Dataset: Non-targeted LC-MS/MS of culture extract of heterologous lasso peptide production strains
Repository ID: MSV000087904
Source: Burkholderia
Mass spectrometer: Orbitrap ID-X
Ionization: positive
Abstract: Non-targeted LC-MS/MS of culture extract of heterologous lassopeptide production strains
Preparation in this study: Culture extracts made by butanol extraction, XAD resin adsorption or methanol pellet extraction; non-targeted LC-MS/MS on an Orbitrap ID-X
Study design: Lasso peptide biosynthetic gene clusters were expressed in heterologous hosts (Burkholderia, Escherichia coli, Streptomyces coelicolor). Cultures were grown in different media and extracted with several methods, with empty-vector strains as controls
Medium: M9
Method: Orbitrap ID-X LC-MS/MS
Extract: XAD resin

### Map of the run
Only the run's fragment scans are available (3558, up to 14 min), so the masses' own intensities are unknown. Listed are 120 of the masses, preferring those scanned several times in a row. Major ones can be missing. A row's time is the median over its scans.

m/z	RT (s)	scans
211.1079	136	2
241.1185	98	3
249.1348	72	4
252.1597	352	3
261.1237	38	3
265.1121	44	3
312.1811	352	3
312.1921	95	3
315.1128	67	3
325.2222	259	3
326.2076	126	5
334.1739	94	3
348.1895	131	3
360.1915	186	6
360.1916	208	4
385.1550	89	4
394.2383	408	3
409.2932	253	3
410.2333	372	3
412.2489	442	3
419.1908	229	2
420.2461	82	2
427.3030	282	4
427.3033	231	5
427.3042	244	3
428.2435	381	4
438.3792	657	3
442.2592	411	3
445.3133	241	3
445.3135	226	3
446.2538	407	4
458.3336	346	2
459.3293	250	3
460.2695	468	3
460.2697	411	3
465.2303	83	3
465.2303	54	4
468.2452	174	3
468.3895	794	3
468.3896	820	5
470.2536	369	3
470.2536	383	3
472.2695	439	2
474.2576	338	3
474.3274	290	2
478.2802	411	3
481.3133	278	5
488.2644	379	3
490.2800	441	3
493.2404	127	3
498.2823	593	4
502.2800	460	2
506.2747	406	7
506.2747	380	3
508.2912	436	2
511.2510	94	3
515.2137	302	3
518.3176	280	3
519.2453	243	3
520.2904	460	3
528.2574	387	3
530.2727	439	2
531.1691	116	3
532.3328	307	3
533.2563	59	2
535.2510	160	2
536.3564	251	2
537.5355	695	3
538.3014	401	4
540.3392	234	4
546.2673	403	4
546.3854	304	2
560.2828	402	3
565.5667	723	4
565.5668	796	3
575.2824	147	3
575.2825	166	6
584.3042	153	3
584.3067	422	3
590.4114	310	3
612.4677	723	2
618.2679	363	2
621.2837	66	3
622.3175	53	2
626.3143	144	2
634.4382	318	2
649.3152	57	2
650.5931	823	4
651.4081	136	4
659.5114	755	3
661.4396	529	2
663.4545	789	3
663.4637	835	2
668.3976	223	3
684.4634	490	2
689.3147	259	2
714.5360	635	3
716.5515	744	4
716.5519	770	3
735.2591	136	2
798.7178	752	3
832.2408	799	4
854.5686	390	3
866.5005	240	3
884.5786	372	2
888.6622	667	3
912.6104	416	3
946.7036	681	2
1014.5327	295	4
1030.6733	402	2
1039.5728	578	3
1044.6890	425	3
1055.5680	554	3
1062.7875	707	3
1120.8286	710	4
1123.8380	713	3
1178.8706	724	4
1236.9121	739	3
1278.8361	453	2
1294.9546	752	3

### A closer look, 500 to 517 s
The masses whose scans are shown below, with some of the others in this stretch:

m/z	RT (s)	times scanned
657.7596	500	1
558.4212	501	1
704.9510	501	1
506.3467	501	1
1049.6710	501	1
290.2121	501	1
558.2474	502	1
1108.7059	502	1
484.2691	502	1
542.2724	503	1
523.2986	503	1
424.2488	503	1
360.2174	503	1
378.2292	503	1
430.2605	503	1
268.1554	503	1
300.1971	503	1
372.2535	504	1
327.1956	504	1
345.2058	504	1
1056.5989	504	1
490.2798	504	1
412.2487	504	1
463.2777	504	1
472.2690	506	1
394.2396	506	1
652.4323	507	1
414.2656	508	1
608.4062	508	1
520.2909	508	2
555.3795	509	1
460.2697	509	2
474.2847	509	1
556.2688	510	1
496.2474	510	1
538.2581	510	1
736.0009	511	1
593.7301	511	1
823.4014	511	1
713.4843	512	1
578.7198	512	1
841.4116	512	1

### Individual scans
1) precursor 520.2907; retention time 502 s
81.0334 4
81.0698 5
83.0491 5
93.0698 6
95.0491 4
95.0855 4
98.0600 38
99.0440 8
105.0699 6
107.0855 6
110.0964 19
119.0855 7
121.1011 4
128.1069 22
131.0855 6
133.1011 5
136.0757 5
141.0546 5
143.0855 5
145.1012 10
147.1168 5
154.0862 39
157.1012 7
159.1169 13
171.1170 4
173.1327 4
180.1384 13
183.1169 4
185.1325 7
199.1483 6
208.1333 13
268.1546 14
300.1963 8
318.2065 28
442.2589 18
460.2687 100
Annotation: Composition C28H42NO8+; not identified further. Confidence 1.00.
Fragment ions: m/z 81.0334 C5H5O+ | m/z 81.0698 C6H9+ | m/z 83.0491 C5H7O+ | m/z 93.0698 C7H9+ | m/z 95.0855 C7H11+ | m/z 98.0600 C5H8NO+ | m/z 99.0440 C5H7O2+ | m/z 105.0699 C8H9+ | m/z 107.0855 C8H11+ | m/z 110.0964 C7H12N+ | m/z 119.0855 C9H11+ | m/z 121.1011 C9H13+ | m/z 128.1069 C7H14NO+ | m/z 131.0855 C10H11+ | m/z 136.0757 C8H10NO+ | m/z 141.0546 C7H9O3+ | m/z 143.0855 C11H11+ | m/z 145.1012 C11H13+ | m/z 147.1168 C11H15+ | m/z 154.0862 C8H12NO2+ | m/z 157.1012 C12H13+ | m/z 159.1169 C12H15+ | m/z 173.1327 C13H17+ | m/z 180.1384 C11H18NO+ | m/z 183.1169 C14H15+ | m/z 185.1325 C14H17+ | m/z 199.1483 C15H19+ | m/z 208.1333 C12H18NO2+ | m/z 268.1546 C14H22NO4+ | m/z 300.1963 C19H26NO2+ | m/z 318.2065 C19H28NO3+ | m/z 442.2589 C26H36NO5+ (loss of C2H6O3) | m/z 460.2687 C26H38NO6+ (loss of C2H4O2)

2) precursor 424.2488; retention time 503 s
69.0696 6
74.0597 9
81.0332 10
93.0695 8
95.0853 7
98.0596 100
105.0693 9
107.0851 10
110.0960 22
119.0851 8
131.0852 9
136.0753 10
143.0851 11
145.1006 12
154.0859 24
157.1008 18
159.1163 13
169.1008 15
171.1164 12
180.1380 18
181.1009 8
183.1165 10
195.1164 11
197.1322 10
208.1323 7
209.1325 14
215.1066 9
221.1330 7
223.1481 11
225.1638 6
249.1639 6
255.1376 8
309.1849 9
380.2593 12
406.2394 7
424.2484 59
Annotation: Composition C26H34NO4+; not identified further. Confidence 0.99.
Fragment ions: m/z 69.0696 C5H9+ | m/z 74.0597 C3H8NO+ | m/z 81.0332 C5H5O+ | m/z 93.0695 C7H9+ | m/z 95.0853 C7H11+ | m/z 98.0596 C5H8NO+ | m/z 105.0693 C8H9+ | m/z 107.0851 C8H11+ | m/z 110.0960 C7H12N+ | m/z 119.0851 C9H11+ | m/z 131.0852 C10H11+ | m/z 136.0753 C8H10NO+ | m/z 143.0851 C11H11+ | m/z 145.1006 C11H13+ | m/z 154.0859 C8H12NO2+ | m/z 157.1008 C12H13+ | m/z 159.1163 C12H15+ | m/z 169.1008 C13H13+ | m/z 171.1164 C13H15+ | m/z 180.1380 C11H18NO+ | m/z 181.1009 C14H13+ | m/z 183.1165 C14H15+ | m/z 195.1164 C15H15+ | m/z 197.1322 C15H17+ | m/z 208.1323 C12H18NO2+ | m/z 209.1325 C16H17+ | m/z 215.1066 C14H15O2+ | m/z 221.1330 C17H17+ | m/z 223.1481 C17H19+ | m/z 225.1638 C17H21+ (loss of C9H13NO4) | m/z 249.1639 C19H21+ (loss of C7H13NO4) | m/z 255.1376 C17H19O2+ (loss of C9H15NO2) | m/z 309.1849 C21H25O2+ (loss of C5H9NO2) | m/z 380.2593 C25H34NO2+ (loss of CO2) | m/z 424.2484 C26H34NO4+ precursor

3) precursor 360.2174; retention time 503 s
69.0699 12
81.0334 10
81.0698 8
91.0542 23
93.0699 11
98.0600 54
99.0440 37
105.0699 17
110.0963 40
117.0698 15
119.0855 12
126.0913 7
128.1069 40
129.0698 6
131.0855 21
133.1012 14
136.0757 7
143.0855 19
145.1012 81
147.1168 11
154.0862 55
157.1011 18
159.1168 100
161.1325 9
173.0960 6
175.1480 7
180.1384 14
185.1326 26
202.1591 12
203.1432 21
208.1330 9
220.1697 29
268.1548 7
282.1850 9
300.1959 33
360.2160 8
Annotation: Formula only (level 4): ion C21H30NO4+; adduct uncertain.
Fragment ions: m/z 69.0699 C5H9+ | m/z 81.0334 C5H5O+ | m/z 81.0698 C6H9+ | m/z 91.0542 C7H7+ | m/z 93.0699 C7H9+ | m/z 99.0440 C5H7O2+ | m/z 105.0699 C8H9+ | m/z 117.0698 C9H9+ | m/z 119.0855 C9H11+ | m/z 129.0698 C10H9+ | m/z 131.0855 C10H11+ | m/z 143.0855 C11H11+ | m/z 145.1012 C11H13+ | m/z 147.1168 C11H15+ | m/z 154.0862 C8H12NO2+ | m/z 157.1011 C12H13+ | m/z 159.1168 C12H15+ | m/z 161.1325 C12H17+ (loss of C9H13NO4) | m/z 173.0960 C12H13O+ (loss of C9H17NO3) | m/z 175.1480 C13H19+ (loss of C8H11NO4) | m/z 180.1384 C11H18NO+ (loss of C10H12O3) | m/z 185.1326 C14H17+ (loss of C7H13NO4) | m/z 202.1591 C14H20N+ (loss of C7H10O4) | m/z 203.1432 C14H19O+ (loss of C7H11NO3) | m/z 208.1330 C12H18NO2+ (loss of C9H12O2) | m/z 220.1697 C14H22NO+ (loss of C7H8O3) | m/z 268.1548 C14H22NO4+ (loss of C7H8) | m/z 282.1850 C19H24NO+ (loss of C2H6O3) | m/z 300.1959 C19H26NO2+ (loss of C2H4O2) | m/z 360.2160 C21H30NO4+ precursor

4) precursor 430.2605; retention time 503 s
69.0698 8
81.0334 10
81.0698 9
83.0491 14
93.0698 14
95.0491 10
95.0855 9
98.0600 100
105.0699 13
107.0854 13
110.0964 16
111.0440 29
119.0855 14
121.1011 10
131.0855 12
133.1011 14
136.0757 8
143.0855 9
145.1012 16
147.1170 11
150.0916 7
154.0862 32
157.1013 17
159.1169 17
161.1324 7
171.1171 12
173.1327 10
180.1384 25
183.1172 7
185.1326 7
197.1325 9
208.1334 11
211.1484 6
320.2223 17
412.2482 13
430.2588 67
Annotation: Composition C25H36NO5+; not identified further. Confidence 1.00.
Fragment ions: m/z 69.0698 C5H9+ | m/z 81.0334 C5H5O+ | m/z 81.0698 C6H9+ | m/z 83.0491 C5H7O+ | m/z 93.0698 C7H9+ | m/z 95.0491 C6H7O+ | m/z 95.0855 C7H11+ | m/z 98.0600 C5H8NO+ | m/z 105.0699 C8H9+ | m/z 107.0854 C8H11+ | m/z 110.0964 C7H12N+ | m/z 111.0440 C6H7O2+ | m/z 119.0855 C9H11+ | m/z 121.1011 C9H13+ | m/z 131.0855 C10H11+ | m/z 136.0757 C8H10NO+ | m/z 143.0855 C11H11+ | m/z 145.1012 C11H13+ | m/z 147.1170 C11H15+ | m/z 150.0916 C9H12NO+ | m/z 154.0862 C8H12NO2+ | m/z 157.1013 C12H13+ | m/z 159.1169 C12H15+ | m/z 161.1324 C12H17+ | m/z 171.1171 C13H15+ | m/z 173.1327 C13H17+ | m/z 180.1384 C11H18NO+ | m/z 183.1172 C14H15+ | m/z 185.1326 C14H17+ | m/z 197.1325 C15H17+ | m/z 208.1334 C12H18NO2+ | m/z 211.1484 C16H19+ | m/z 320.2223 C19H30NO3+ (loss of C6H6O2) | m/z 412.2482 C25H34NO4+ (loss of H2O) | m/z 430.2588 C25H36NO5+ precursor

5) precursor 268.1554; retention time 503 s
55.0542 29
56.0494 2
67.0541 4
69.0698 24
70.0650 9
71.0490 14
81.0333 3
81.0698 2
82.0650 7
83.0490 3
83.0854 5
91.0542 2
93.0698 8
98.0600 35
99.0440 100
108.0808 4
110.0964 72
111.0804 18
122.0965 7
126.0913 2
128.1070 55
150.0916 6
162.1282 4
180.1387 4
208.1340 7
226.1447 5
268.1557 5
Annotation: Composition C14H22NO4+; not identified further. May be an in-source fragment. Confidence 0.98.
Fragment ions: m/z 55.0542 C4H7+ | m/z 69.0698 C5H9+ (loss of C9H13NO4) | m/z 70.0650 C4H8N+ (loss of C10H14O4) | m/z 71.0490 C4H7O+ (loss of C10H15NO3) | m/z 82.0650 C5H8N+ (loss of C9H14O4) | m/z 83.0854 C6H11+ (loss of C8H11NO4) | m/z 93.0698 C7H9+ (loss of C7H13NO4) | m/z 98.0600 C5H8NO+ (loss of C9H14O3) | m/z 99.0440 C5H7O2+ (loss of C9H15NO2) | m/z 108.0808 C7H10N+ (loss of C7H12O4) | m/z 110.0964 C7H12N+ (loss of C7H10O4) | m/z 111.0804 C7H11O+ (loss of C7H11NO3) | m/z 122.0965 C8H12N+ (loss of C6H10O4) | m/z 128.1070 C7H14NO+ (loss of C7H8O3) | m/z 150.0916 C9H12NO+ (loss of C5H10O3) | m/z 208.1340 C12H18NO2+ (loss of C2H4O2) | m/z 268.1557 C14H22NO4+ precursor

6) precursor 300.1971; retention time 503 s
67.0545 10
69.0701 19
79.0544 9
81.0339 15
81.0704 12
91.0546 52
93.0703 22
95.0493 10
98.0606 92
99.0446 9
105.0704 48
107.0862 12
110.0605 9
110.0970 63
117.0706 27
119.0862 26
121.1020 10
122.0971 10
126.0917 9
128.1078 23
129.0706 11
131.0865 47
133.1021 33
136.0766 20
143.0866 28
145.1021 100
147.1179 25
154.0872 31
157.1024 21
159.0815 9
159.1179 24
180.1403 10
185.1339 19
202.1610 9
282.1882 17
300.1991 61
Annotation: Fragments with one fitting formula: 126.0917 C7H12NO+, 95.0493 C6H7O+, 93.0703 C7H9+, 91.0546 C7H7+, 81.0339 C5H5O+, 79.0544 C6H7+, 69.0701 C5H9+, 67.0545 C5H7+. Commonly read as 91.0546 (benzyl or tropylium), though other structures fit.

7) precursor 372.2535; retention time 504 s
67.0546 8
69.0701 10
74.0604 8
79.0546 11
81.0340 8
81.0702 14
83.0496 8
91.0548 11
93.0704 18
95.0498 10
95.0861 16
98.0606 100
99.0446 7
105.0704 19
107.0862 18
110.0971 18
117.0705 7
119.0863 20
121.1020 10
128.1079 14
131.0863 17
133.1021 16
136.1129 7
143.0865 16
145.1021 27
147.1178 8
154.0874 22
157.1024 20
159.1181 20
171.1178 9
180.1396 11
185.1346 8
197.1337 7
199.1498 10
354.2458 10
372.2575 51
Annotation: Fragments with one fitting formula: 83.0496 C5H7O+, 81.0702 C6H9+, 79.0546 C6H7+, 74.0604 C3H8NO+, 69.0701 C5H9+, 67.0546 C5H7+.

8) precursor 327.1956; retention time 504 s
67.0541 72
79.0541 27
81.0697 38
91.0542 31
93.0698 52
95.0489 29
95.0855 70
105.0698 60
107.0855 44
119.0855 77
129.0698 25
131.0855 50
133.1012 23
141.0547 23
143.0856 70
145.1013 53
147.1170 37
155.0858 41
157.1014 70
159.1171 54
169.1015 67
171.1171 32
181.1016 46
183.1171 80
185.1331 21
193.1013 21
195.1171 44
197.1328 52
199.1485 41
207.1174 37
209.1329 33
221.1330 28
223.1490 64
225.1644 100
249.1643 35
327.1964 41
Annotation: Composition C21H27O3+; not identified further. Confidence 1.00.
Fragment ions: m/z 67.0541 C5H7+ | m/z 79.0541 C6H7+ | m/z 81.0697 C6H9+ | m/z 91.0542 C7H7+ | m/z 93.0698 C7H9+ | m/z 95.0489 C6H7O+ | m/z 95.0855 C7H11+ | m/z 105.0698 C8H9+ | m/z 107.0855 C8H11+ | m/z 119.0855 C9H11+ | m/z 129.0698 C10H9+ (loss of C11H18O3) | m/z 131.0855 C10H11+ (loss of C11H16O3) | m/z 141.0547 C7H9O3+ (loss of C14H18) | m/z 143.0856 C11H11+ (loss of C10H16O3) | m/z 145.1013 C11H13+ (loss of C10H14O3) | m/z 147.1170 C11H15+ (loss of C10H12O3) | m/z 155.0858 C12H11+ (loss of C9H16O3) | m/z 157.1014 C12H13+ (loss of C9H14O3) | m/z 159.1171 C12H15+ (loss of C9H12O3) | m/z 169.1015 C13H13+ (loss of C8H14O3) | m/z 171.1171 C13H15+ (loss of C8H12O3) | m/z 181.1016 C14H13+ (loss of C7H14O3) | m/z 183.1171 C14H15+ (loss of C7H12O3) | m/z 185.1331 C14H17+ (loss of C7H10O3) | m/z 193.1013 C15H13+ (loss of C6H14O3) | m/z 195.1171 C15H15+ (loss of C6H12O3) | m/z 197.1328 C15H17+ (loss of C6H10O3) | m/z 199.1485 C15H19+ (loss of C6H8O3) | m/z 207.1174 C16H15+ (loss of C5H12O3) | m/z 209.1329 C16H17+ (loss of C5H10O3) | m/z 221.1330 C17H17+ (loss of C4H10O3) | m/z 225.1644 C17H21+ (loss of C4H6O3) | m/z 249.1643 C19H21+ (loss of C2H6O3) | m/z 327.1964 C21H27O3+ precursor

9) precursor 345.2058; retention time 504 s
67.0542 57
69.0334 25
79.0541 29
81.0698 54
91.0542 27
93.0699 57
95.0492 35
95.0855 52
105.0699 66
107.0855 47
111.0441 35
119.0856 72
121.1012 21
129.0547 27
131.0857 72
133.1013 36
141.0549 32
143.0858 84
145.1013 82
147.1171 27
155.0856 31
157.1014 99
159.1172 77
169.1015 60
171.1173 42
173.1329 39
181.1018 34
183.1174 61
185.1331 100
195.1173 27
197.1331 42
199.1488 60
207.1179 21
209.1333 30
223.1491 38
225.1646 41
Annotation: Composition C21H29O4+; not identified further. Confidence 0.99.
Fragment ions: m/z 67.0542 C5H7+ | m/z 69.0334 C4H5O+ | m/z 79.0541 C6H7+ | m/z 81.0698 C6H9+ | m/z 91.0542 C7H7+ | m/z 93.0699 C7H9+ | m/z 95.0492 C6H7O+ | m/z 95.0855 C7H11+ | m/z 105.0699 C8H9+ | m/z 107.0855 C8H11+ | m/z 111.0441 C6H7O2+ | m/z 119.0856 C9H11+ | m/z 121.1012 C9H13+ | m/z 129.0547 C6H9O3+ | m/z 131.0857 C10H11+ | m/z 141.0549 C7H9O3+ | m/z 143.0858 C11H11+ | m/z 145.1013 C11H13+ | m/z 147.1171 C11H15+ (loss of C10H14O4) | m/z 155.0856 C12H11+ (loss of C9H18O4) | m/z 157.1014 C12H13+ (loss of C9H16O4) | m/z 159.1172 C12H15+ (loss of C9H14O4) | m/z 169.1015 C13H13+ (loss of C8H16O4) | m/z 171.1173 C13H15+ (loss of C8H14O4) | m/z 173.1329 C13H17+ (loss of C8H12O4) | m/z 181.1018 C14H13+ (loss of C7H16O4) | m/z 183.1174 C14H15+ (loss of C7H14O4) | m/z 185.1331 C14H17+ (loss of C7H12O4) | m/z 195.1173 C15H15+ (loss of C6H14O4) | m/z 197.1331 C15H17+ (loss of C6H12O4) | m/z 199.1488 C15H19+ (loss of C6H10O4) | m/z 209.1333 C16H17+ (loss of C5H12O4) | m/z 225.1646 C17H21+ (loss of C4H8O4)

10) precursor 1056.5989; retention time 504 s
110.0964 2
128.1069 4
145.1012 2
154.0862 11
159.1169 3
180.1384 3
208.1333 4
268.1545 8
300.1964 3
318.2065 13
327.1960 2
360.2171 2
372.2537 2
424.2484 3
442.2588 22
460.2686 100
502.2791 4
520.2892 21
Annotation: Ion C56H86N3O16+, likely [2M+NH4]+ of C28H41NO8; structure open. This ion alone may not settle the call. Confidence 0.78.
Fragment ions: m/z 154.0862 C8H12NO2+ | m/z 268.1545 C14H22NO4+ | m/z 318.2065 C19H28NO3+ | m/z 442.2588 C26H36NO5+ | m/z 460.2686 C26H38NO6+ | m/z 502.2791 C28H40NO7+

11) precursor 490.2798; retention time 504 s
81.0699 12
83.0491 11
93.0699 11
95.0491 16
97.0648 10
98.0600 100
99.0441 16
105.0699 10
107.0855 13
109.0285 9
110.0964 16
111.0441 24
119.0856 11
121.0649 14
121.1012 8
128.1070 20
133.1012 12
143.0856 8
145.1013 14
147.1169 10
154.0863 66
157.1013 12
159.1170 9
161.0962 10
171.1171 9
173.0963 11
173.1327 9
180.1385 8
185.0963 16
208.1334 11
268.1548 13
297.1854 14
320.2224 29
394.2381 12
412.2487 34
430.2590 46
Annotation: Composition C27H40NO7+; not identified further. Confidence 1.00.
Fragment ions: m/z 81.0699 C6H9+ | m/z 83.0491 C5H7O+ | m/z 93.0699 C7H9+ | m/z 95.0491 C6H7O+ | m/z 97.0648 C6H9O+ | m/z 98.0600 C5H8NO+ | m/z 99.0441 C5H7O2+ | m/z 105.0699 C8H9+ | m/z 107.0855 C8H11+ | m/z 109.0285 C6H5O2+ | m/z 110.0964 C7H12N+ | m/z 111.0441 C6H7O2+ | m/z 119.0856 C9H11+ | m/z 121.0649 C8H9O+ | m/z 121.1012 C9H13+ | m/z 128.1070 C7H14NO+ | m/z 143.0856 C11H11+ | m/z 145.1013 C11H13+ | m/z 147.1169 C11H15+ | m/z 154.0863 C8H12NO2+ | m/z 157.1013 C12H13+ | m/z 159.1170 C12H15+ | m/z 161.0962 C11H13O+ | m/z 171.1171 C13H15+ | m/z 173.0963 C12H13O+ | m/z 173.1327 C13H17+ | m/z 180.1385 C11H18NO+ | m/z 185.0963 C13H13O+ | m/z 208.1334 C12H18NO2+ | m/z 268.1548 C14H22NO4+ | m/z 297.1854 C20H25O2+ (loss of C7H15NO5) | m/z 320.2224 C19H30NO3+ (loss of C8H10O4) | m/z 394.2381 C25H32NO3+ | m/z 412.2487 C25H34NO4+ (loss of C2H6O3) | m/z 430.2590 C25H36NO5+ (loss of C2H4O2)

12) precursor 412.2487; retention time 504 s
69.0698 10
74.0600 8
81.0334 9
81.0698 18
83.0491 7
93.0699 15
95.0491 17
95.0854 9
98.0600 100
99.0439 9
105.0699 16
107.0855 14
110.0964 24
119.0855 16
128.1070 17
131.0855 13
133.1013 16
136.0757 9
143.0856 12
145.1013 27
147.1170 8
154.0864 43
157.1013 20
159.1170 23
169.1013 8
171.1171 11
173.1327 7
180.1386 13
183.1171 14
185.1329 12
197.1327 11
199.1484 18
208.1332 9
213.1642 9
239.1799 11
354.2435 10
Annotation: Composition C25H34NO4+; not identified further. Confidence 0.98.
Fragment ions: m/z 69.0698 C5H9+ | m/z 74.0600 C3H8NO+ | m/z 81.0334 C5H5O+ | m/z 81.0698 C6H9+ | m/z 83.0491 C5H7O+ | m/z 93.0699 C7H9+ | m/z 95.0491 C6H7O+ | m/z 95.0854 C7H11+ | m/z 98.0600 C5H8NO+ | m/z 99.0439 C5H7O2+ | m/z 105.0699 C8H9+ | m/z 107.0855 C8H11+ | m/z 110.0964 C7H12N+ | m/z 119.0855 C9H11+ | m/z 128.1070 C7H14NO+ | m/z 131.0855 C10H11+ | m/z 136.0757 C8H10NO+ | m/z 143.0856 C11H11+ | m/z 145.1013 C11H13+ | m/z 147.1170 C11H15+ | m/z 154.0864 C8H12NO2+ | m/z 157.1013 C12H13+ | m/z 159.1170 C12H15+ | m/z 169.1013 C13H13+ | m/z 171.1171 C13H15+ | m/z 173.1327 C13H17+ | m/z 180.1386 C11H18NO+ | m/z 183.1171 C14H15+ | m/z 185.1329 C14H17+ | m/z 197.1327 C15H17+ | m/z 199.1484 C15H19+ | m/z 208.1332 C12H18NO2+ | m/z 213.1642 C16H21+ (loss of C9H13NO4) | m/z 239.1799 C18H23+ (loss of C7H11NO4) | m/z 354.2435 C23H32NO2+ (loss of C2H2O2)

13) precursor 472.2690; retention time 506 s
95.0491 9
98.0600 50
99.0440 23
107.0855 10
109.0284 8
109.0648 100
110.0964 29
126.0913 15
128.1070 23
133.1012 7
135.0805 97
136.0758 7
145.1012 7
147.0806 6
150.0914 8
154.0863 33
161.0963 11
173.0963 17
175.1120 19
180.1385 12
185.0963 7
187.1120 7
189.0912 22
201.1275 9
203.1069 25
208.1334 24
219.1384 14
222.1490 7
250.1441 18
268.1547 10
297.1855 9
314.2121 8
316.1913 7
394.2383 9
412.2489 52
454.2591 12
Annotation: Composition C27H38NO6+; not identified further. Confidence 1.00.
Fragment ions: m/z 95.0491 C6H7O+ | m/z 98.0600 C5H8NO+ | m/z 99.0440 C5H7O2+ | m/z 107.0855 C8H11+ | m/z 109.0284 C6H5O2+ | m/z 109.0648 C7H9O+ | m/z 110.0964 C7H12N+ | m/z 126.0913 C7H12NO+ | m/z 128.1070 C7H14NO+ | m/z 135.0805 C9H11O+ | m/z 136.0758 C8H10NO+ | m/z 145.1012 C11H13+ | m/z 147.0806 C10H11O+ | m/z 150.0914 C9H12NO+ | m/z 154.0863 C8H12NO2+ | m/z 161.0963 C11H13O+ | m/z 173.0963 C12H13O+ | m/z 175.1120 C12H15O+ | m/z 180.1385 C11H18NO+ | m/z 185.0963 C13H13O+ | m/z 187.1120 C13H15O+ | m/z 189.0912 C12H13O2+ | m/z 201.1275 C14H17O+ | m/z 203.1069 C13H15O2+ | m/z 208.1334 C12H18NO2+ | m/z 219.1384 C14H19O2+ | m/z 222.1490 C13H20NO2+ | m/z 250.1441 C14H20NO3+ | m/z 268.1547 C14H22NO4+ | m/z 297.1855 C20H25O2+ (loss of C7H13NO4) | m/z 314.2121 C20H28NO2+ (loss of C7H10O4) | m/z 316.1913 C19H26NO3+ (loss of C8H12O3) | m/z 394.2383 C25H32NO3+ (loss of C2H6O3) | m/z 412.2489 C25H34NO4+ (loss of C2H4O2) | m/z 454.2591 C27H36NO5+ (loss of H2O)

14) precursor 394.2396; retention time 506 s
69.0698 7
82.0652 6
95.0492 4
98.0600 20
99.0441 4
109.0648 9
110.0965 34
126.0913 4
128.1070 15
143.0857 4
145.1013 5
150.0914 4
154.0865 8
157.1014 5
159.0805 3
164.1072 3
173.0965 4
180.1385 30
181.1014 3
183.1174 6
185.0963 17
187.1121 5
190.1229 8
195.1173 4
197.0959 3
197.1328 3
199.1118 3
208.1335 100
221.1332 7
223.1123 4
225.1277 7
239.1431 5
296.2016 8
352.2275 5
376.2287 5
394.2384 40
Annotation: Ion formula probably C25H32NO3+. May be an in-source fragment. Confidence 0.71.
Fragment ions: m/z 69.0698 C5H9+ | m/z 82.0652 C5H8N+ | m/z 98.0600 C5H8NO+ | m/z 99.0441 C5H7O2+ | m/z 109.0648 C7H9O+ | m/z 110.0965 C7H12N+ | m/z 126.0913 C7H12NO+ | m/z 128.1070 C7H14NO+ | m/z 145.1013 C11H13+ | m/z 154.0865 C8H12NO2+ | m/z 157.1014 C12H13+ | m/z 173.0965 C12H13O+ | m/z 180.1385 C11H18NO+ | m/z 183.1174 C14H15+ | m/z 185.0963 C13H13O+ | m/z 187.1121 C13H15O+ | m/z 190.1229 C12H16NO+ | m/z 208.1335 C12H18NO2+ (loss of C13H14O) | m/z 221.1332 C17H17+ (loss of C8H15NO3) | m/z 223.1123 C16H15O+ (loss of C9H17NO2) | m/z 225.1277 C16H17O+ (loss of C9H15NO2) | m/z 239.1431 C17H19O+ (loss of C8H13NO2) | m/z 296.2016 C20H26NO+ (loss of C5H6O2) | m/z 352.2275 C23H30NO2+ (loss of C2H2O) | m/z 394.2384 C25H32NO3+ precursor

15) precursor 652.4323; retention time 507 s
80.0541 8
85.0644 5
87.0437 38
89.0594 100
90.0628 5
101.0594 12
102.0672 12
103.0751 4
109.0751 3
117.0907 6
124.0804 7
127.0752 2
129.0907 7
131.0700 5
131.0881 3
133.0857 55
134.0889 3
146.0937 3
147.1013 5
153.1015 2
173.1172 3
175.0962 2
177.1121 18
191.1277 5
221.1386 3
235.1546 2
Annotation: Fragments with one fitting formula: 129.0907 C7H13O2+, 117.0907 C6H13O2+, 101.0594 C5H9O2+, 89.0594 C4H9O2+, 87.0437 C4H7O2+. Commonly read as 89.0594 (polyethylene glycol unit), though other structures fit.

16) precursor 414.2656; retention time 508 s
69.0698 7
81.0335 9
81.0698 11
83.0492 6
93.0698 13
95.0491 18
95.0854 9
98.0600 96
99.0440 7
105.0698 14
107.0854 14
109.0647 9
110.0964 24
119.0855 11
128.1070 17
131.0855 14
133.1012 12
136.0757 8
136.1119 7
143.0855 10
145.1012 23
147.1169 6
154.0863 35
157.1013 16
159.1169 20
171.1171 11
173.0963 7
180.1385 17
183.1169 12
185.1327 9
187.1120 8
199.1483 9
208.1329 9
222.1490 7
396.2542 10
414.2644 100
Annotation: Composition C25H36NO4+; not identified further. Confidence 0.96.
Fragment ions: m/z 69.0698 C5H9+ | m/z 81.0335 C5H5O+ | m/z 81.0698 C6H9+ | m/z 83.0492 C5H7O+ | m/z 93.0698 C7H9+ | m/z 95.0491 C6H7O+ | m/z 95.0854 C7H11+ | m/z 98.0600 C5H8NO+ | m/z 99.0440 C5H7O2+ | m/z 105.0698 C8H9+ | m/z 107.0854 C8H11+ | m/z 109.0647 C7H9O+ | m/z 110.0964 C7H12N+ | m/z 119.0855 C9H11+ | m/z 128.1070 C7H14NO+ | m/z 131.0855 C10H11+ | m/z 136.0757 C8H10NO+ | m/z 136.1119 C9H14N+ | m/z 143.0855 C11H11+ | m/z 145.1012 C11H13+ | m/z 147.1169 C11H15+ | m/z 154.0863 C8H12NO2+ | m/z 157.1013 C12H13+ | m/z 159.1169 C12H15+ | m/z 171.1171 C13H15+ | m/z 173.0963 C12H13O+ | m/z 180.1385 C11H18NO+ | m/z 183.1169 C14H15+ | m/z 185.1327 C14H17+ | m/z 187.1120 C13H15O+ | m/z 199.1483 C15H19+ | m/z 208.1329 C12H18NO2+ | m/z 222.1490 C13H20NO2+ (loss of C12H16O2) | m/z 396.2542 C25H34NO3+ (loss of H2O) | m/z 414.2644 C25H36NO4+ precursor

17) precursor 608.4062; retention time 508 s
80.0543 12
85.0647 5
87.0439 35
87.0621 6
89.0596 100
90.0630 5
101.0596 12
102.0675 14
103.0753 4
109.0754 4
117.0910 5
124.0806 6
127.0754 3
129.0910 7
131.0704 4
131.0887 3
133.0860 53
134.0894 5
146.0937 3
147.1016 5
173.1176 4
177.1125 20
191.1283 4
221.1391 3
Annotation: Fragments with one fitting formula: 147.1016 C7H15O3+, 129.0910 C7H13O2+, 101.0596 C5H9O2+, 89.0596 C4H9O2+, 87.0439 C4H7O2+, 85.0647 C5H9O+. Commonly read as 89.0596 (polyethylene glycol unit), though other structures fit.

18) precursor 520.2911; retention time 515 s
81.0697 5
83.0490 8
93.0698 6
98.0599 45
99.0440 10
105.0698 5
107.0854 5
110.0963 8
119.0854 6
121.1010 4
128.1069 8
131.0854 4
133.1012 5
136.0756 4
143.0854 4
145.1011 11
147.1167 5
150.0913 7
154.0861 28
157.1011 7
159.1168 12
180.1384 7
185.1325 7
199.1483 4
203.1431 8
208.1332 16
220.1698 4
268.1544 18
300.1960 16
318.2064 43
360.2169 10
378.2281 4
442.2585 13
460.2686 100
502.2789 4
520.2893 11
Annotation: Appears at about the same time as scan 10, and together they fit one molecule, C28H41NO8, as [2M+NH4]+ there and [M+H]+ here. The ion is then C28H42NO8+.
Fragment ions: m/z 81.0697 C6H9+ | m/z 83.0490 C5H7O+ | m/z 93.0698 C7H9+ | m/z 98.0599 C5H8NO+ | m/z 99.0440 C5H7O2+ | m/z 105.0698 C8H9+ | m/z 107.0854 C8H11+ | m/z 110.0963 C7H12N+ | m/z 119.0854 C9H11+ | m/z 128.1069 C7H14NO+ | m/z 131.0854 C10H11+ | m/z 136.0756 C8H10NO+ | m/z 143.0854 C11H11+ | m/z 145.1011 C11H13+ | m/z 147.1167 C11H15+ | m/z 150.0913 C9H12NO+ | m/z 154.0861 C8H12NO2+ | m/z 157.1011 C12H13+ | m/z 159.1168 C12H15+ | m/z 180.1384 C11H18NO+ | m/z 185.1325 C14H17+ | m/z 203.1431 C14H19O+ | m/z 208.1332 C12H18NO2+ | m/z 220.1698 C14H22NO+ | m/z 268.1544 C14H22NO4+ | m/z 300.1960 C19H26NO2+ | m/z 318.2064 C19H28NO3+ | m/z 360.2169 C21H30NO4+ (loss of C7H12O4) | m/z 378.2281 C21H32NO5+ (loss of C7H10O3) | m/z 442.2585 C26H36NO5+ (loss of C2H6O3) | m/z 460.2686 C26H38NO6+ (loss of C2H4O2) | m/z 502.2789 C28H40NO7+ (loss of H2O) | m/z 520.2893 C28H42NO8+ precursor

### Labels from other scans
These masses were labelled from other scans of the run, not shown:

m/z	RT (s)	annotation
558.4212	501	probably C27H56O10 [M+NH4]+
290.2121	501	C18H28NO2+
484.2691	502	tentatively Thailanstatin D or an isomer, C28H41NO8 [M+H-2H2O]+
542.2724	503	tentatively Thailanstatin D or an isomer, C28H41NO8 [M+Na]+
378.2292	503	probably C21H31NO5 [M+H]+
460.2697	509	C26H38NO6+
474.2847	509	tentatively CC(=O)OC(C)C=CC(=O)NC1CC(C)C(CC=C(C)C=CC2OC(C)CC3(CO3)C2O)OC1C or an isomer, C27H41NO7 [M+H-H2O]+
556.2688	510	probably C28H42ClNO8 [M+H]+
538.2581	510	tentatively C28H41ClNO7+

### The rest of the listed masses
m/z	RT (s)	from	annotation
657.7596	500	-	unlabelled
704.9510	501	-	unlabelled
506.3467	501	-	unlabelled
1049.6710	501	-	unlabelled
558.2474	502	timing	probably [M+K]+ of the molecule that gives 542.2724 (tentatively Thailanstatin D or an isomer)
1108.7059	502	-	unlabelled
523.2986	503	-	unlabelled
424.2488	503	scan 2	C26H34NO4+
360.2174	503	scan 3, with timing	probably [M+H-H2O]+ of the molecule that gives 378.2292 (C21H31NO5)
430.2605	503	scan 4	C25H36NO5+
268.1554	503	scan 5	C14H22NO4+
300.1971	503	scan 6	unlabelled
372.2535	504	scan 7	unlabelled
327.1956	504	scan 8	C21H27O3+
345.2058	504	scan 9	C21H29O4+
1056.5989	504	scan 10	probably C28H41NO8 [2M+NH4]+
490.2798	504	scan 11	C27H40NO7+
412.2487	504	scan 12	C25H34NO4+
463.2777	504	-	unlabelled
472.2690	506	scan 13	C27H38NO6+
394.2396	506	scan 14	tentatively C25H32NO3+
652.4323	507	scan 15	unlabelled
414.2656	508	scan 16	C25H36NO4+
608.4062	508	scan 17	unlabelled
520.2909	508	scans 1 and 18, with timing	probably [M+H]+ of the molecule that gives 1056.5989 (C28H41NO8)
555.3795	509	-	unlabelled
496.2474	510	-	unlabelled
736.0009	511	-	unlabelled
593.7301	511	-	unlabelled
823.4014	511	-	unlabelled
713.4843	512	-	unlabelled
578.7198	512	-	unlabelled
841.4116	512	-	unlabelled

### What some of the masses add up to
- At 503 s, 2 masses probably come from one molecule, tentatively Thailanstatin D or an isomer (C28H41NO8): 542.2724 [M+Na]+ and 558.2474 [M+K]+.
- At 503 s, 2 masses probably come from one molecule, C21H31NO5: 378.2292 [M+H]+ and 360.2174 [M+H-H2O]+.
- At 504 s, 2 masses probably come from one molecule, C28H41NO8: 1056.5989 [2M+NH4]+ and 520.2909 [M+H]+.